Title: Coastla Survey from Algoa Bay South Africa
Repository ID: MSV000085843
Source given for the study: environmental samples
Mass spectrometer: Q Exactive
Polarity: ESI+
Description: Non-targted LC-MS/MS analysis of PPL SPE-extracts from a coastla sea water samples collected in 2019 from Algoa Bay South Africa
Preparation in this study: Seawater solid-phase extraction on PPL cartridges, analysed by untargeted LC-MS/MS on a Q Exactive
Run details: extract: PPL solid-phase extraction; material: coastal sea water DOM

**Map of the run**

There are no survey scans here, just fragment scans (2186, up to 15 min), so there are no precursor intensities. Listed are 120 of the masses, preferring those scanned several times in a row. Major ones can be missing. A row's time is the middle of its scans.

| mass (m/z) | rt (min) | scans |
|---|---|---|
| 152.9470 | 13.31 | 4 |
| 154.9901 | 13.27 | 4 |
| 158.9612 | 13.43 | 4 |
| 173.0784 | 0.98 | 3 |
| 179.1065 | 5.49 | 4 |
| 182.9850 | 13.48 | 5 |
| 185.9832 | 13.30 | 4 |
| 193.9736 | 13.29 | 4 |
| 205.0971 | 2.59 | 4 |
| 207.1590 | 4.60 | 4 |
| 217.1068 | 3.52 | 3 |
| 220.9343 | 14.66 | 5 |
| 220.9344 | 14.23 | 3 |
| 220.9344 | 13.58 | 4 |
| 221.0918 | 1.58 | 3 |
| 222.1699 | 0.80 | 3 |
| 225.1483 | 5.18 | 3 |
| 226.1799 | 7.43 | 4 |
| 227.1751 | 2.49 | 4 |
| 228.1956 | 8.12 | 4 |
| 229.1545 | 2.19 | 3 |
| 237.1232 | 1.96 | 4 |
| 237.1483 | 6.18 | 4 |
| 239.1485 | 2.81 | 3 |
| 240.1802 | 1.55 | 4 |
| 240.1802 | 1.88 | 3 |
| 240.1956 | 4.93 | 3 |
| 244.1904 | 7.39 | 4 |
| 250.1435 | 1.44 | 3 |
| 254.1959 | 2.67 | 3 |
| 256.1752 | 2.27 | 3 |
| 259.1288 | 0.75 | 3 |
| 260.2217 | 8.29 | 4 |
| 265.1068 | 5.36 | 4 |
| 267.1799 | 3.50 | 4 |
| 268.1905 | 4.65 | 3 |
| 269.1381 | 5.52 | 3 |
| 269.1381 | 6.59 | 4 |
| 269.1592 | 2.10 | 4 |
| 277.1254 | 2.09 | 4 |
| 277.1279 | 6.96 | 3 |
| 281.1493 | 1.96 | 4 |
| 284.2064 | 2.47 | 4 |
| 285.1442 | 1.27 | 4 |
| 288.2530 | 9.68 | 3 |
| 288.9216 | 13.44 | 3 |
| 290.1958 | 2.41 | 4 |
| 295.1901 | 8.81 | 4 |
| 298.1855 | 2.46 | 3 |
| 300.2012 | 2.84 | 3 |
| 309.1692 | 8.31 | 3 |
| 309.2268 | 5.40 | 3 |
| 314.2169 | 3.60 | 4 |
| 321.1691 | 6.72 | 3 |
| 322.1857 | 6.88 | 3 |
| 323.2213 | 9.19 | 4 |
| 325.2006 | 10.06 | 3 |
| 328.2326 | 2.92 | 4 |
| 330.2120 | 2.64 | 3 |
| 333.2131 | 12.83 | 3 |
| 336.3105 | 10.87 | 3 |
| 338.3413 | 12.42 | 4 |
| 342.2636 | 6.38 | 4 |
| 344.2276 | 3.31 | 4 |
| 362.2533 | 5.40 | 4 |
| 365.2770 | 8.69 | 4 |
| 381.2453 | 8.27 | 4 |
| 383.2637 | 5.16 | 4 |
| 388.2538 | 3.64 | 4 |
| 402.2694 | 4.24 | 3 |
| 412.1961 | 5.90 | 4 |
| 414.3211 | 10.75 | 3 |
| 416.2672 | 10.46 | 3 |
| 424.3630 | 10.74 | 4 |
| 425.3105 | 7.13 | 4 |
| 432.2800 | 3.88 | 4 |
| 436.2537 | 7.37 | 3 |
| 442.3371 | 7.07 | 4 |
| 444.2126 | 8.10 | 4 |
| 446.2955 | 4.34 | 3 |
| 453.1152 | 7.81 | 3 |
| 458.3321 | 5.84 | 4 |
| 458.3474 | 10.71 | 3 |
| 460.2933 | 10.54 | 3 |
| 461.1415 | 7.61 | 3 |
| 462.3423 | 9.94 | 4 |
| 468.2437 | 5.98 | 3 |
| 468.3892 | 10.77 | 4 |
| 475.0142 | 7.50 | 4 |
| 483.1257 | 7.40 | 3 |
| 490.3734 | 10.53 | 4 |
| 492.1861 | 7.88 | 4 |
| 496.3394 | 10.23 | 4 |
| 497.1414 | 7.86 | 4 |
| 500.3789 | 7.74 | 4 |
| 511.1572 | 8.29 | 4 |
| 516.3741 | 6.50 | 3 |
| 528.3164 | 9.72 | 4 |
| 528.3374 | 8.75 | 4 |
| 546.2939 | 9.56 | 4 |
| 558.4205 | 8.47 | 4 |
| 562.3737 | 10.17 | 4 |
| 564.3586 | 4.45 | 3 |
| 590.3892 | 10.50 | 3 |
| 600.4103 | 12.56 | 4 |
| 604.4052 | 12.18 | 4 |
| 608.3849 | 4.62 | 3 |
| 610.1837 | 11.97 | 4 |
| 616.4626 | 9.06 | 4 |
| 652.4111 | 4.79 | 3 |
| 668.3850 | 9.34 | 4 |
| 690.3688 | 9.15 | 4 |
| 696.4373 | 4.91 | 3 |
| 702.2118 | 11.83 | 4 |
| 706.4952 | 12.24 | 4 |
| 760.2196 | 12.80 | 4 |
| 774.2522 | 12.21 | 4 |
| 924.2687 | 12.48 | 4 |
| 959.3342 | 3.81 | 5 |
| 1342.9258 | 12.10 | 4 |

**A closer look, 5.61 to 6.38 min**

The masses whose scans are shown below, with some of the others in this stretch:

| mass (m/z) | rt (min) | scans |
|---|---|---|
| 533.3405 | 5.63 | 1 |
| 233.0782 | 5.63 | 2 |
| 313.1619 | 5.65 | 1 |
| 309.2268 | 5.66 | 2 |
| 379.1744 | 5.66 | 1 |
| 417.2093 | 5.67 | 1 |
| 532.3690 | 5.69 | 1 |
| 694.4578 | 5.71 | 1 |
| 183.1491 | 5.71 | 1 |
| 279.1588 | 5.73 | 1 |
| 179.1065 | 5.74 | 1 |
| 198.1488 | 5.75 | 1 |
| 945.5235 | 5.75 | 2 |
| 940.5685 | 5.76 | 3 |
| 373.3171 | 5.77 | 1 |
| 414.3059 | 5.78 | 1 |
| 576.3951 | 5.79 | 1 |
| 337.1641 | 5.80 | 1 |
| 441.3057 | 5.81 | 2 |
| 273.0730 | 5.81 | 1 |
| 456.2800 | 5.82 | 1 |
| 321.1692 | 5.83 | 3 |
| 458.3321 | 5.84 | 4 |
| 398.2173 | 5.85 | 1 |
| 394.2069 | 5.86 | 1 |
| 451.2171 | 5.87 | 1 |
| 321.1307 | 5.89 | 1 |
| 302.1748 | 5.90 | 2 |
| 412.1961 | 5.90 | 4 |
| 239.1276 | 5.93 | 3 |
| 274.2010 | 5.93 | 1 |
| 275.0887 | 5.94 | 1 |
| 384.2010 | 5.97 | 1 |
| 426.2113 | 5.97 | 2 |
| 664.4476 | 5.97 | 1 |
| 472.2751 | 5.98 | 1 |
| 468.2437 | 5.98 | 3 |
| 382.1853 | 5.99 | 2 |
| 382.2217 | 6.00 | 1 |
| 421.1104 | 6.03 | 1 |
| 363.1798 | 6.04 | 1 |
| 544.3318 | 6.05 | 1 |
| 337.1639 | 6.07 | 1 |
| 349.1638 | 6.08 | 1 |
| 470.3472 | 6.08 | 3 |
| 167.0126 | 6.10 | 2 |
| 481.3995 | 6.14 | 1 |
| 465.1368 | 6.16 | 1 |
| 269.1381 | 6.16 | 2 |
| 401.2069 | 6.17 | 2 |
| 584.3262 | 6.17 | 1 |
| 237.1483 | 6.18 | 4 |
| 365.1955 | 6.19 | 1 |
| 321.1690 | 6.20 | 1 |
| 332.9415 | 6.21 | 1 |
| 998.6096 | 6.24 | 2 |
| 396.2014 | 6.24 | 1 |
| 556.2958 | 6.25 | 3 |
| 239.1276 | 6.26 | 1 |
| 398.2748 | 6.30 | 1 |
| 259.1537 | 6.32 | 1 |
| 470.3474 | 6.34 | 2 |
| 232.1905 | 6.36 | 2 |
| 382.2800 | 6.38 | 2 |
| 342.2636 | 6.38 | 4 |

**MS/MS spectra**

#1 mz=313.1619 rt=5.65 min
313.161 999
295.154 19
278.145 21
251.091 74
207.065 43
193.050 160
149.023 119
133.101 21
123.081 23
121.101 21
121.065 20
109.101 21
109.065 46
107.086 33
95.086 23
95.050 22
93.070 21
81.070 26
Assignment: C14H26NaO6+; most likely C14H26O6 as [M+Na]+. No structure assigned. This ion alone may not settle the call.
Fragment ions:
- 313.161 precursor
- 133.101 C10H13+
- 123.081 C8H11O+
- 121.101 C9H13+
- 121.065 C8H9O+
- 109.101 C8H13+
- 109.065 C7H9O+
- 107.086 C8H11+
- 95.086 C7H11+
- 95.050 C6H7O+
- 93.070 C7H9+
- 81.070 C6H9+

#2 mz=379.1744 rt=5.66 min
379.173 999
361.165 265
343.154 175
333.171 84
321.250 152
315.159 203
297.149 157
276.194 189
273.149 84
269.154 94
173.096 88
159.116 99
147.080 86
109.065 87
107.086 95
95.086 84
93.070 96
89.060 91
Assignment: Precursor loses H2O to 361.165, 2 H2O to 343.154, CH2O2 + H2O to 315.159. By mass alone: 147.080 C10H11O+, 109.065 C7H9O+, 107.086 C8H11+, 95.086 C7H11+, 93.070 C7H9+, 89.060 C4H9O2+. Commonly read as 89.060 (polyethylene glycol unit), though other structures fit.

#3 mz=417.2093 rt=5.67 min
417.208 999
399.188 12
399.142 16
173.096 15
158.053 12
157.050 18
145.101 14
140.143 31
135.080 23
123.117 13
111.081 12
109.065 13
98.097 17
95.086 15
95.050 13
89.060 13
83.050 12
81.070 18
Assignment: By mass alone: 140.143 C9H18N+, 135.080 C9H11O+, 123.117 C9H15+, 111.081 C7H11O+, 109.065 C7H9O+, 98.097 C6H12N+, 95.086 C7H11+, 95.050 C6H7O+, 89.060 C4H9O2+, 81.070 C6H9+. Commonly read as 89.060 (polyethylene glycol unit), though other structures fit.

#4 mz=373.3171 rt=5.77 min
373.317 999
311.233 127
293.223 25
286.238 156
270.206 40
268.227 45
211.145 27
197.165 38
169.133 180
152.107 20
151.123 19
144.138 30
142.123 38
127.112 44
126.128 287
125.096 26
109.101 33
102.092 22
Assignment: Ranked ion formulas (unconfirmed): C19H41N4O3+, score 0.85. If right, neutral C19H40N4O3, [M+H]+. Under C19H41N4O3+: fragments: 286.238 C16H32NO3+, 270.206 C15H28NO3+, 268.227 C16H30NO2+, 197.165 C11H21N2O+, 169.133 C9H17N2O+, 152.107 C9H14NO+, 151.123 C9H15N2+, 144.138 C8H18NO+, 142.123 C8H16NO+, 127.112 C8H15O+, 126.128 C8H16N+, 125.096 C8H13O+, 109.101 C8H13+, 102.092 C5H12NO+.

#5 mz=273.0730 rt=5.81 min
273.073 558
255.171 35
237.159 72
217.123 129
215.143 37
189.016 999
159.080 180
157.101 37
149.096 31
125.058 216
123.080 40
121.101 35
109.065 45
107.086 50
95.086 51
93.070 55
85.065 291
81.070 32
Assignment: Ranked ion formulas (unconfirmed): C8H18O8P+, score 0.58; C13H14NaO5+, score 0.11. If right, neutral C8H17O8P, [M+H]+. Under C8H18O8P+: fragments: 189.016 C3H10O7P+, 123.080 C8H11O+, 109.065 C7H9O+, 107.086 C8H11+, 95.086 C7H11+, 93.070 C7H9+, 85.065 C5H9O+.

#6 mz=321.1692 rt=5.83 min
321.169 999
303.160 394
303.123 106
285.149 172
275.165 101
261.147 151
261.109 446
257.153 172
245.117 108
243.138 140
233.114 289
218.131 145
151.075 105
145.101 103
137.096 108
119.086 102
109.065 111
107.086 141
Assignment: C18H25O5+; most likely C18H24O5 as [M+H]+. No structure assigned.
Fragment ions:
- 321.169 precursor
- 303.160 C18H23O4+ (H2O lost)
- 285.149 C18H21O3+ (2 H2O lost)
- 275.165 C17H23O3+ (CH2O2 lost)
- 245.117 C15H17O3+ (C3H8O2 lost)
- 243.138 C16H19O2+ (C2H6O3 lost)
- 218.131 C14H18O2+•
- 151.075 C9H11O2+
- 145.101 C11H13+
- 137.096 C9H13O+
- 119.086 C9H11+
- 109.065 C7H9O+
- 107.086 C8H11+

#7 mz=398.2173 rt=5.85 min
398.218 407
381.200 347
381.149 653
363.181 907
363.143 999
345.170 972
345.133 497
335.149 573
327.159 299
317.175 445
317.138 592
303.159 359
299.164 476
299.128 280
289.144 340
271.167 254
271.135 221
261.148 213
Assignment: C20H32NO7+; most likely C20H28O7 as [M+NH4]+. No structure assigned.
Fragment ions:
- 398.218 precursor
- 363.181 C20H27O6+ (H2O + NH3 lost)
- 345.170 C20H25O5+ (2 H2O + NH3 lost)
- 335.149 C18H23O6+
- 327.159 C20H23O4+
- 317.175 C19H25O4+
- 317.138 C18H21O5+
- 303.159 C18H23O4+
- 299.164 C19H23O3+
- 299.128 C18H19O4+
- 289.144 C17H21O4+

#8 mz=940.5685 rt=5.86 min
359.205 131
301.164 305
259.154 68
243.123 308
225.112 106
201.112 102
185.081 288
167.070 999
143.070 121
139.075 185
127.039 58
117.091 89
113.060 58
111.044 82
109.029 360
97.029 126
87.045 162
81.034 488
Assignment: By mass alone: 143.070 C7H11O3+, 127.039 C6H7O3+, 117.091 C6H13O2+, 113.060 C6H9O2+, 111.044 C6H7O2+, 109.029 C6H5O2+, 97.029 C5H5O2+, 87.045 C4H7O2+, 81.034 C5H5O+.

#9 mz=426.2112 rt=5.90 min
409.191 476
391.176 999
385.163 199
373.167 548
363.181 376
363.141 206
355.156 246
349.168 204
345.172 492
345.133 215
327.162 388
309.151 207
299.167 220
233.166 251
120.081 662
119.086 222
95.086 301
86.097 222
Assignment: The ion is C21H32NO8+.

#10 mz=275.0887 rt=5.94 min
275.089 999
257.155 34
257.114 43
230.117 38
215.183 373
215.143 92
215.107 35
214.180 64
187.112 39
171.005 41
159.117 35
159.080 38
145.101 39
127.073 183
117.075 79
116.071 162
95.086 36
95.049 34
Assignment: Ion formula probably C13H16NaO5+.

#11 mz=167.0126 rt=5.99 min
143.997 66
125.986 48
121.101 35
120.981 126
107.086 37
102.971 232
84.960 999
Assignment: Likely inorganic or metal-containing ion.

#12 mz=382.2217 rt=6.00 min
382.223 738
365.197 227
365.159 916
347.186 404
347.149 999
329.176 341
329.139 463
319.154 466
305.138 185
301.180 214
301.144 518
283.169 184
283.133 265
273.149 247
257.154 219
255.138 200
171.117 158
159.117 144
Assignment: C20H32NO6+; most likely C20H28O6 as [M+NH4]+. No structure assigned.
Fragment ions:
- 382.223 precursor
- 365.197 C20H29O6+ (NH3 lost)
- 347.186 C20H27O5+ (H2O + NH3 lost)
- 329.176 C20H25O4+ (2 H2O + NH3 lost)
- 319.154 C18H23O5+
- 305.138 C17H21O5+
- 301.180 C19H25O3+
- 301.144 C18H21O4+
- 283.169 C19H23O2+
- 283.133 C18H19O3+
- 273.149 C17H21O3+
- 257.154 C17H21O2+
- 255.138 C17H19O2+
- 171.117 C13H15+
- 159.117 C12H15+

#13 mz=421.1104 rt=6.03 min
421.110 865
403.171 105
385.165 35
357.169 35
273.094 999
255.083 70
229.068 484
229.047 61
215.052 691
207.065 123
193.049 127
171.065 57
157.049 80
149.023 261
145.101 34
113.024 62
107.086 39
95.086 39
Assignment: Ion formula probably C18H22NaO10+.
Fragment ions:
- 421.110 precursor
- 273.094 C10H18NaO7+
- 229.068 C8H14NaO6+
- 229.047 C11H10NaO4+
- 215.052 C7H12NaO6+
- 207.065 C11H11O4+
- 193.049 C10H9O4+
- 171.065 C8H11O4+
- 157.049 C7H9O4+
- 149.023 C8H5O3+
- 113.024 C5H5O3+

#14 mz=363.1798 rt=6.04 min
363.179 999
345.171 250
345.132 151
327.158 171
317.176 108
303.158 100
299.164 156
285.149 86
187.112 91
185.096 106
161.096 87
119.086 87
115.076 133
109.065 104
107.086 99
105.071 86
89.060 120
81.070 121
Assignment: C20H27O6+; most likely C20H26O6 as [M+H]+. No structure assigned.
Fragment ions:
- 363.179 precursor
- 345.171 C20H25O5+ (H2O lost)
- 317.176 C19H25O4+ (CH2O2 lost)
- 299.164 C19H23O3+ (CH2O2 + H2O lost)
- 285.149 C18H21O3+ (C2H6O3 lost)
- 187.112 C13H15O+
- 185.096 C13H13O+
- 161.096 C11H13O+
- 119.086 C9H11+
- 115.076 C6H11O2+
- 109.065 C7H9O+
- 107.086 C8H11+
- 105.071 C8H9+
- 89.060 C4H9O2+
- 81.070 C6H9+

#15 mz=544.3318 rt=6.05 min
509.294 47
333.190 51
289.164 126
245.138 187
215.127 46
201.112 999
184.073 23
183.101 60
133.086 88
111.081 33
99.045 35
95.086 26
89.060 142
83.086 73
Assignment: Tentatively O=C(CCCCCCC(=O)OCCOCCOCCOCCO)OCCOCCOCCOCCO (C24H46O12, [M+NH4]+).
Fragment ions:
- 245.138 C12H21O5+
- 215.127 C11H19O4+
- 201.112 C10H17O4+
- 183.101 C10H15O3+
- 133.086 C6H13O3+
- 89.060 C4H9O2+
- 83.086 C6H11+
Possible structures for C24H46O12 [M+NH4]+ (probability):
- O=C(CCCCCCC(=O)OCCOCCOCCOCCO)OCCOCCOCCOCCO: 62%
- none of these: 38%

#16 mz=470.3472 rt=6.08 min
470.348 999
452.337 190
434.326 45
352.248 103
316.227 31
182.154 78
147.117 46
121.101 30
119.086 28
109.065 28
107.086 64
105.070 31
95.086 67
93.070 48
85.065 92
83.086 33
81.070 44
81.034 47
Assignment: Tentatively CCCCC(O)C(O)C=CC=C(CCCCC1NC(C)CCCC1CC(=O)O)CC(O)CO or a related isomer (C26H47NO6, [M+H]+).
Fragment ions:
- 470.348 precursor
- 452.337 C26H46NO5+ (H2O lost)
- 434.326 C26H44NO4+ (2 H2O lost)
- 352.248 C20H34NO4+
- 182.154 C11H20NO+
- 147.117 C11H15+
- 121.101 C9H13+
- 119.086 C9H11+
- 109.065 C7H9O+
- 107.086 C8H11+
- 105.070 C8H9+
- 95.086 C7H11+
- 93.070 C7H9+
- 85.065 C5H9O+
- 83.086 C6H11+
- 81.070 C6H9+
- 81.034 C5H5O+
Possible structures for C26H47NO6 [M+H]+ (probability):
- CCCCC(O)C(O)C=CC=C(CCCCC1NC(C)CCCC1CC(=O)O)CC(O)CO: 34%
- none of these: 66%

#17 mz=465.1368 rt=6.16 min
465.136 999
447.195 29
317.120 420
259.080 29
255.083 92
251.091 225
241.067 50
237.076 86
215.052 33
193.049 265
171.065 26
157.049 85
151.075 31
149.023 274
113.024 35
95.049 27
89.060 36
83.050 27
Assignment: By mass alone: 113.024 C5H5O3+, 95.049 C6H7O+, 89.060 C4H9O2+, 83.050 C5H7O+.

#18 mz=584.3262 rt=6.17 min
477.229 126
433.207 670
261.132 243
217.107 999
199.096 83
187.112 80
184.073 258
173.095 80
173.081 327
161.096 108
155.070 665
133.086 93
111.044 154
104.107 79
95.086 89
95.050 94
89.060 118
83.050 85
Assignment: Ion formula probably C26H50NO13+.
Fragment ions:
- 217.107 C10H17O5+
- 199.096 C10H15O4+
- 187.112 C13H15O+
- 173.081 C8H13O4+
- 161.096 C11H13O+
- 155.070 C8H11O3+
- 133.086 C6H13O3+
- 111.044 C6H7O2+
- 95.086 C7H11+
- 95.050 C6H7O+
- 89.060 C4H9O2+
- 83.050 C5H7O+
Possible structures for C26H46O13 [M+NH4]+ (probability):
- CCOCCOCCOC(=O)CCCCC(=O)OCCOCCOC(=O)CCCCC(=O)OCCOCCO (in silico): 12%
- none of these: 88%

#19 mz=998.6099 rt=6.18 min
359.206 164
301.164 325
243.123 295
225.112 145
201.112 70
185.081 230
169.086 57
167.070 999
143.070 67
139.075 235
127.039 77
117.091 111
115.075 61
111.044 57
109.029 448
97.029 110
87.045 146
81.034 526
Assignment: By mass alone: 143.070 C7H11O3+, 127.039 C6H7O3+, 117.091 C6H13O2+, 115.075 C6H11O2+, 111.044 C6H7O2+, 109.029 C6H5O2+, 97.029 C5H5O2+, 87.045 C4H7O2+, 81.034 C5H5O+.

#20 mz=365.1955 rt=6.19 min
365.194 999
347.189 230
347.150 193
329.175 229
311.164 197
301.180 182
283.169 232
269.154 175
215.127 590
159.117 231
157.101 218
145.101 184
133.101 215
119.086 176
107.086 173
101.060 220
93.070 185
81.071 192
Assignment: Precursor loses 2 H2O to 329.175, 3 H2O to 311.164, CH2O2 + H2O to 301.180. By mass alone: 159.117 C12H15+, 157.101 C12H13+, 145.101 C11H13+, 133.101 C10H13+, 119.086 C9H11+, 107.086 C8H11+, 101.060 C5H9O2+, 93.070 C7H9+, 81.071 C6H9+.

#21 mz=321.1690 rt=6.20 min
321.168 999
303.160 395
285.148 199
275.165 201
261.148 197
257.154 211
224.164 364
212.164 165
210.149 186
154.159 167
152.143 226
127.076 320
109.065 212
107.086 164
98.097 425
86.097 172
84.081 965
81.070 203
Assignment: Precursor loses H2O to 303.160, 2 H2O to 285.148, CH2O2 to 275.165, CH2O2 + H2O to 257.154. By mass alone: 154.159 C10H20N+, 152.143 C10H18N+, 127.076 C7H11O2+, 109.065 C7H9O+, 107.086 C8H11+, 98.097 C6H12N+, 86.097 C5H12N+, 84.081 C5H10N+, 81.070 C6H9+. Commonly read as 86.097 (leucine or isoleucine immonium), 84.081 (lysine or pipecolate immonium), though other structures fit.

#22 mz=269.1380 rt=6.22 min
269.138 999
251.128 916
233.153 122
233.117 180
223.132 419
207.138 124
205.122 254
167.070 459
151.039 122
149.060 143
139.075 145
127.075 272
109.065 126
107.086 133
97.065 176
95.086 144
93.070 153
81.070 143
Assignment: C14H21O5+; most likely C14H20O5 as [M+H]+. No structure assigned.
Fragment ions:
- 269.138 precursor
- 251.128 C14H19O4+ (H2O lost)
- 233.117 C14H17O3+ (2 H2O lost)
- 223.132 C13H19O3+ (CH2O2 lost)
- 207.138 C13H19O2+ (CH2O3 lost)
- 205.122 C13H17O2+ (CH2O2 + H2O lost)
- 167.070 C9H11O3+
- 151.039 C8H7O3+
- 149.060 C9H9O2+
- 139.075 C8H11O2+
- 127.075 C7H11O2+
- 109.065 C7H9O+
- 107.086 C8H11+
- 97.065 C6H9O+
- 95.086 C7H11+
- 93.070 C7H9+
- 81.070 C6H9+

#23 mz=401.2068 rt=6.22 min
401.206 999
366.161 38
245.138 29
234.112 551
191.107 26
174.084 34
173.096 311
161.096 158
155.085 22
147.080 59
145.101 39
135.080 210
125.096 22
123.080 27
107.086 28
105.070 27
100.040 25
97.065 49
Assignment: C22H29N2O5+; most likely C22H28N2O5 as [M+H]+. No structure assigned.
Fragment ions:
- 401.206 precursor
- 245.138 C12H21O5+
- 234.112 C13H16NO3+
- 191.107 C12H15O2+
- 173.096 C12H13O+
- 161.096 C11H13O+
- 147.080 C10H11O+
- 145.101 C11H13+
- 135.080 C9H11O+
- 123.080 C8H11O+
- 107.086 C8H11+
- 105.070 C8H9+
- 100.040 C4H6NO2+
- 97.065 C6H9O+
Possible structures for C22H28N2O5 [M+H]+ (probability):
- CC(Cc1ccc(OCC2CNC(=O)O2)cc1)NCC(O)COc1ccccc1 (in silico): 20%
- none of these: 80%

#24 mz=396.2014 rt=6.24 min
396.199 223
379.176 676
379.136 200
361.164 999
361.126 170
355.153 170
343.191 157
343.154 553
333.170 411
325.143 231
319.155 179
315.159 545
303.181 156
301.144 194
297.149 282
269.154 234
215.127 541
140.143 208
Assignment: The ion is C20H30NO7+.
Fragment ions:
- 396.199 precursor
- 379.176 C20H27O7+ (NH3 lost)
- 361.164 C20H25O6+ (H2O + NH3 lost)
- 343.154 C20H23O5+ (2 H2O + NH3 lost)
- 333.170 C19H25O5+ (CH5NO2 lost)
- 325.143 C20H21O4+
- 319.155 C18H23O5+ (C2H7NO2 lost)
- 315.159 C19H23O4+
- 303.181 C15H27O6+ (C5H3NO lost)
- 301.144 C18H21O4+
- 297.149 C19H21O3+
- 269.154 C18H21O2+

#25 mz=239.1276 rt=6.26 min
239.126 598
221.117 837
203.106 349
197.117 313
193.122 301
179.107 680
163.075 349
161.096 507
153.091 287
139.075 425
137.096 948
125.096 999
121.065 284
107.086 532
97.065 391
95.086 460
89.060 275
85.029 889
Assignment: C13H19O4+; most likely C13H18O4 as [M+H]+. No structure assigned.
Fragment ions:
- 239.126 precursor
- 221.117 C13H17O3+ (H2O lost)
- 203.106 C13H15O2+ (2 H2O lost)
- 197.117 C11H17O3+ (C2H2O lost)
- 193.122 C12H17O2+ (CH2O2 lost)
- 179.107 C11H15O2+ (C2H4O2 lost)
- 163.075 C10H11O2+ (C3H8O2 lost)
- 161.096 C11H13O+ (C2H6O3 lost)
- 153.091 C9H13O2+ (C4H6O2 lost)
- 139.075 C8H11O2+
- 137.096 C9H13O+
- 125.096 C8H13O+
- 121.065 C8H9O+
- 107.086 C8H11+
- 97.065 C6H9O+
- 95.086 C7H11+
- 89.060 C4H9O2+
- 85.029 C4H5O2+

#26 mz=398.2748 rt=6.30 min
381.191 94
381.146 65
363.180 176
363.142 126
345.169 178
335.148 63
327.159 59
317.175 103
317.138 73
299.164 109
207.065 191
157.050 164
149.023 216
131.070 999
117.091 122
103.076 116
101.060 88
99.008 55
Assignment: C18H40NO8+; most likely C18H36O8 as [M+NH4]+. No structure assigned.
Fragment ions:
- 157.050 C7H9O4+
- 149.023 C8H5O3+
- 131.070 C6H11O3+
- 117.091 C6H13O2+
- 103.076 C5H11O2+
- 101.060 C5H9O2+
- 99.008 C4H3O3+
Possible structures for C18H36O8 [M+NH4]+ (probability):
- CC(O)COC(C)COC(C)COC(C)COC(C)COC(C)C(=O)O (in silico): 13%
- CC(O)COC(C)COC(C)COC(C)C(=O)OC(C)COC(C)CO: 4%
- none of these: 83%

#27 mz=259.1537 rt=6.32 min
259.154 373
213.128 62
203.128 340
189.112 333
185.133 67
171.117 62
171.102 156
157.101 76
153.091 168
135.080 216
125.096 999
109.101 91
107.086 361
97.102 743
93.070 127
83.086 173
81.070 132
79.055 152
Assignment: The ion is C13H23O5+.
Fragment ions:
- 259.154 precursor
- 203.128 C10H19O4+ (C3H4O lost)
- 189.112 C9H17O4+ (C4H6O lost)
- 171.102 C9H15O3+ (C4H8O2 lost)
- 157.101 C12H13+
- 153.091 C9H13O2+
- 135.080 C9H11O+
- 125.096 C8H13O+
- 109.101 C8H13+
- 107.086 C8H11+
- 97.102 C7H13+
- 93.070 C7H9+
- 83.086 C6H11+
- 81.070 C6H9+
- 79.055 C6H7+

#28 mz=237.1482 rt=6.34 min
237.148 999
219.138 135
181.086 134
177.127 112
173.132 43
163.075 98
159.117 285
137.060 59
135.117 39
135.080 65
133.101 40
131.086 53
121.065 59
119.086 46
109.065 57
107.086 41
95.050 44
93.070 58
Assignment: C14H21O3+; most likely C14H20O3 as [M+H]+. No structure assigned.
Fragment ions:
- 237.148 precursor
- 219.138 C14H19O2+ (H2O lost)
- 181.086 C10H13O3+ (C4H8 lost)
- 177.127 C12H17O+ (C2H4O2 lost)
- 173.132 C13H17+ (CH2O2 + H2O lost)
- 163.075 C10H11O2+ (C4H10O lost)
- 159.117 C12H15+ (C2H6O3 lost)
- 137.060 C8H9O2+
- 135.117 C10H15+
- 135.080 C9H11O+
- 133.101 C10H13+
- 131.086 C10H11+
- 121.065 C8H9O+
- 119.086 C9H11+
- 109.065 C7H9O+
- 107.086 C8H11+
- 95.050 C6H7O+
- 93.070 C7H9+

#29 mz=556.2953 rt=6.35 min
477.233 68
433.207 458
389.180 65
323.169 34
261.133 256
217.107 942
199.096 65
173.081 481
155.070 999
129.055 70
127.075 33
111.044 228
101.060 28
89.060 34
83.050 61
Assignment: C24H46NO13+; most likely C24H42O13 as [M+NH4]+. No structure assigned. Likely class: Carboxylic acids and derivatives.
Fragment ions:
- 477.233 C22H37O11+
- 261.133 C12H21O6+
- 217.107 C10H17O5+
- 199.096 C10H15O4+
- 173.081 C8H13O4+
- 155.070 C8H11O3+
- 129.055 C6H9O3+
- 111.044 C6H7O2+
- 83.050 C5H7O+
Possible structures for C24H42O13 [M+NH4]+ (probability):
- O=C(CCCCC(=O)OCCOCCOC(=O)CCCCC(=O)OCCOCCO)OCCOCCO (in silico): 18%
- none of these: 82%

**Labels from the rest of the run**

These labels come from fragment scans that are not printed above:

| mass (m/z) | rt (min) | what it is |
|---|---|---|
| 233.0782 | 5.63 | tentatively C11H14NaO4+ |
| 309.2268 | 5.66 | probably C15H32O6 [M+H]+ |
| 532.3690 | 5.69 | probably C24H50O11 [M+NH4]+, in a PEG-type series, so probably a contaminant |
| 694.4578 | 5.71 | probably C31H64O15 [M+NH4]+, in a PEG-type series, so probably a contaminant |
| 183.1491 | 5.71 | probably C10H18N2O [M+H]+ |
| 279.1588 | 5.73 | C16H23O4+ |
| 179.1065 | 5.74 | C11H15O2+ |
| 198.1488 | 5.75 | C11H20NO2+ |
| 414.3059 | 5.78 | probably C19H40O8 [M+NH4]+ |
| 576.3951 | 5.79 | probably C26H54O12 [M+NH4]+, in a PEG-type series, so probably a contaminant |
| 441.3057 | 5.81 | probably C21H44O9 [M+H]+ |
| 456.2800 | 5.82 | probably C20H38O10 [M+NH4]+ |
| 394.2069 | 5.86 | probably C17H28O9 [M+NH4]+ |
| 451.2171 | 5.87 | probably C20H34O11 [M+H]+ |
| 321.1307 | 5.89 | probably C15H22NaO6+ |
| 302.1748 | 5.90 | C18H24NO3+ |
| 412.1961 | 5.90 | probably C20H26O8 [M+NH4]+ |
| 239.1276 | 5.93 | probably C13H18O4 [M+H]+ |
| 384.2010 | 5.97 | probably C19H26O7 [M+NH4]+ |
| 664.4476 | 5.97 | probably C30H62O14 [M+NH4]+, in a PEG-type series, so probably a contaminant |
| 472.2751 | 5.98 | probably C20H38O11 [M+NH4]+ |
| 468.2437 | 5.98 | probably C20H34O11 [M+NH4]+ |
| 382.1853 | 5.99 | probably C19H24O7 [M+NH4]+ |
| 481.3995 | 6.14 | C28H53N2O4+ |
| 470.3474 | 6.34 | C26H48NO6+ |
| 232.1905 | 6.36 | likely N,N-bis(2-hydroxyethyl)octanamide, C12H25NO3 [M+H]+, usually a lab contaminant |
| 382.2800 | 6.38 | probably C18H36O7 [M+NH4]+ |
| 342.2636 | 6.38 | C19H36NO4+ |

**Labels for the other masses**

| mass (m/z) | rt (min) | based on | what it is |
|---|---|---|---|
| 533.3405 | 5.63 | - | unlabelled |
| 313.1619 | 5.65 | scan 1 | probably C14H26O6 [M+Na]+ |
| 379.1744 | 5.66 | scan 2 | unlabelled |
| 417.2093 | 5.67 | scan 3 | unlabelled |
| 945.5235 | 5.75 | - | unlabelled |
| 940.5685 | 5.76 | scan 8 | unlabelled |
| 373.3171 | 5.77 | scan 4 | unlabelled |
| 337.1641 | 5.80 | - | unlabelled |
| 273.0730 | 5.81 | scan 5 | unlabelled |
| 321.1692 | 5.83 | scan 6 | probably C18H24O5 [M+H]+ |
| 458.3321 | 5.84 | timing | probably [M+NH4]+ of the molecule that gives 441.3057 (C21H44O9) |
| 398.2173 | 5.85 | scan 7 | probably C20H28O7 [M+NH4]+ |
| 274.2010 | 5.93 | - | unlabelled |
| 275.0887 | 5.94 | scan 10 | tentatively C13H16NaO5+ |
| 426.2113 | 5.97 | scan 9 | probably C21H32NO8+ |
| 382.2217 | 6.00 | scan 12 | probably C20H28O6 [M+NH4]+ |
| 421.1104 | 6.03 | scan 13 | tentatively C18H22NaO10+ |
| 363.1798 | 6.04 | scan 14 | probably C20H26O6 [M+H]+ |
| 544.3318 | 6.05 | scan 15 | tentatively O=C(CCCCCCC(=O)OCCOCCOCCOCCO)OCCOCCOCCOCCO, C24H46O12 [M+NH4]+, usually a lab contaminant |
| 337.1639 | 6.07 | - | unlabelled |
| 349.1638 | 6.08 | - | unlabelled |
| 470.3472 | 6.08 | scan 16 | tentatively CCCCC(O)C(O)C=CC=C(CCCCC1NC(C)CCCC1CC(=O)O)CC(O)CO or an isomer, C26H47NO6 [M+H]+ |
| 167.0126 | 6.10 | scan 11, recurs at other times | probably an inorganic or metal-containing ion (perhaps background, or a peak's tail) |
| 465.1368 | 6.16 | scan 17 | unlabelled |
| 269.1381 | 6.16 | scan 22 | probably C14H20O5 [M+H]+ |
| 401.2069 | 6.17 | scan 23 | probably C22H28N2O5 [M+H]+ |
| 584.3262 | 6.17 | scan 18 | tentatively C26H50NO13+ |
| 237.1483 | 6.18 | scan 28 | probably C14H20O3 [M+H]+ |
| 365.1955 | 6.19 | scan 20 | unlabelled |
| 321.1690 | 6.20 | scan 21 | unlabelled |
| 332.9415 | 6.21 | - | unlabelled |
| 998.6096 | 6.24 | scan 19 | unlabelled |
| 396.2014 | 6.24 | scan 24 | C20H30NO7+ |
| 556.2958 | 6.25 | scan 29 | probably C24H42O13 [M+NH4]+ |
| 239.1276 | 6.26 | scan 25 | probably C13H18O4 [M+H]+ |
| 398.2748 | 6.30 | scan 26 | probably C18H36O8 [M+NH4]+ |
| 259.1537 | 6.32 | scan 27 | C13H23O5+ |

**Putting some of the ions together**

- At 5.81 min, 2 masses probably come from one molecule, C21H44O9: 441.3057 [M+H]+ and 458.3321 [M+NH4]+.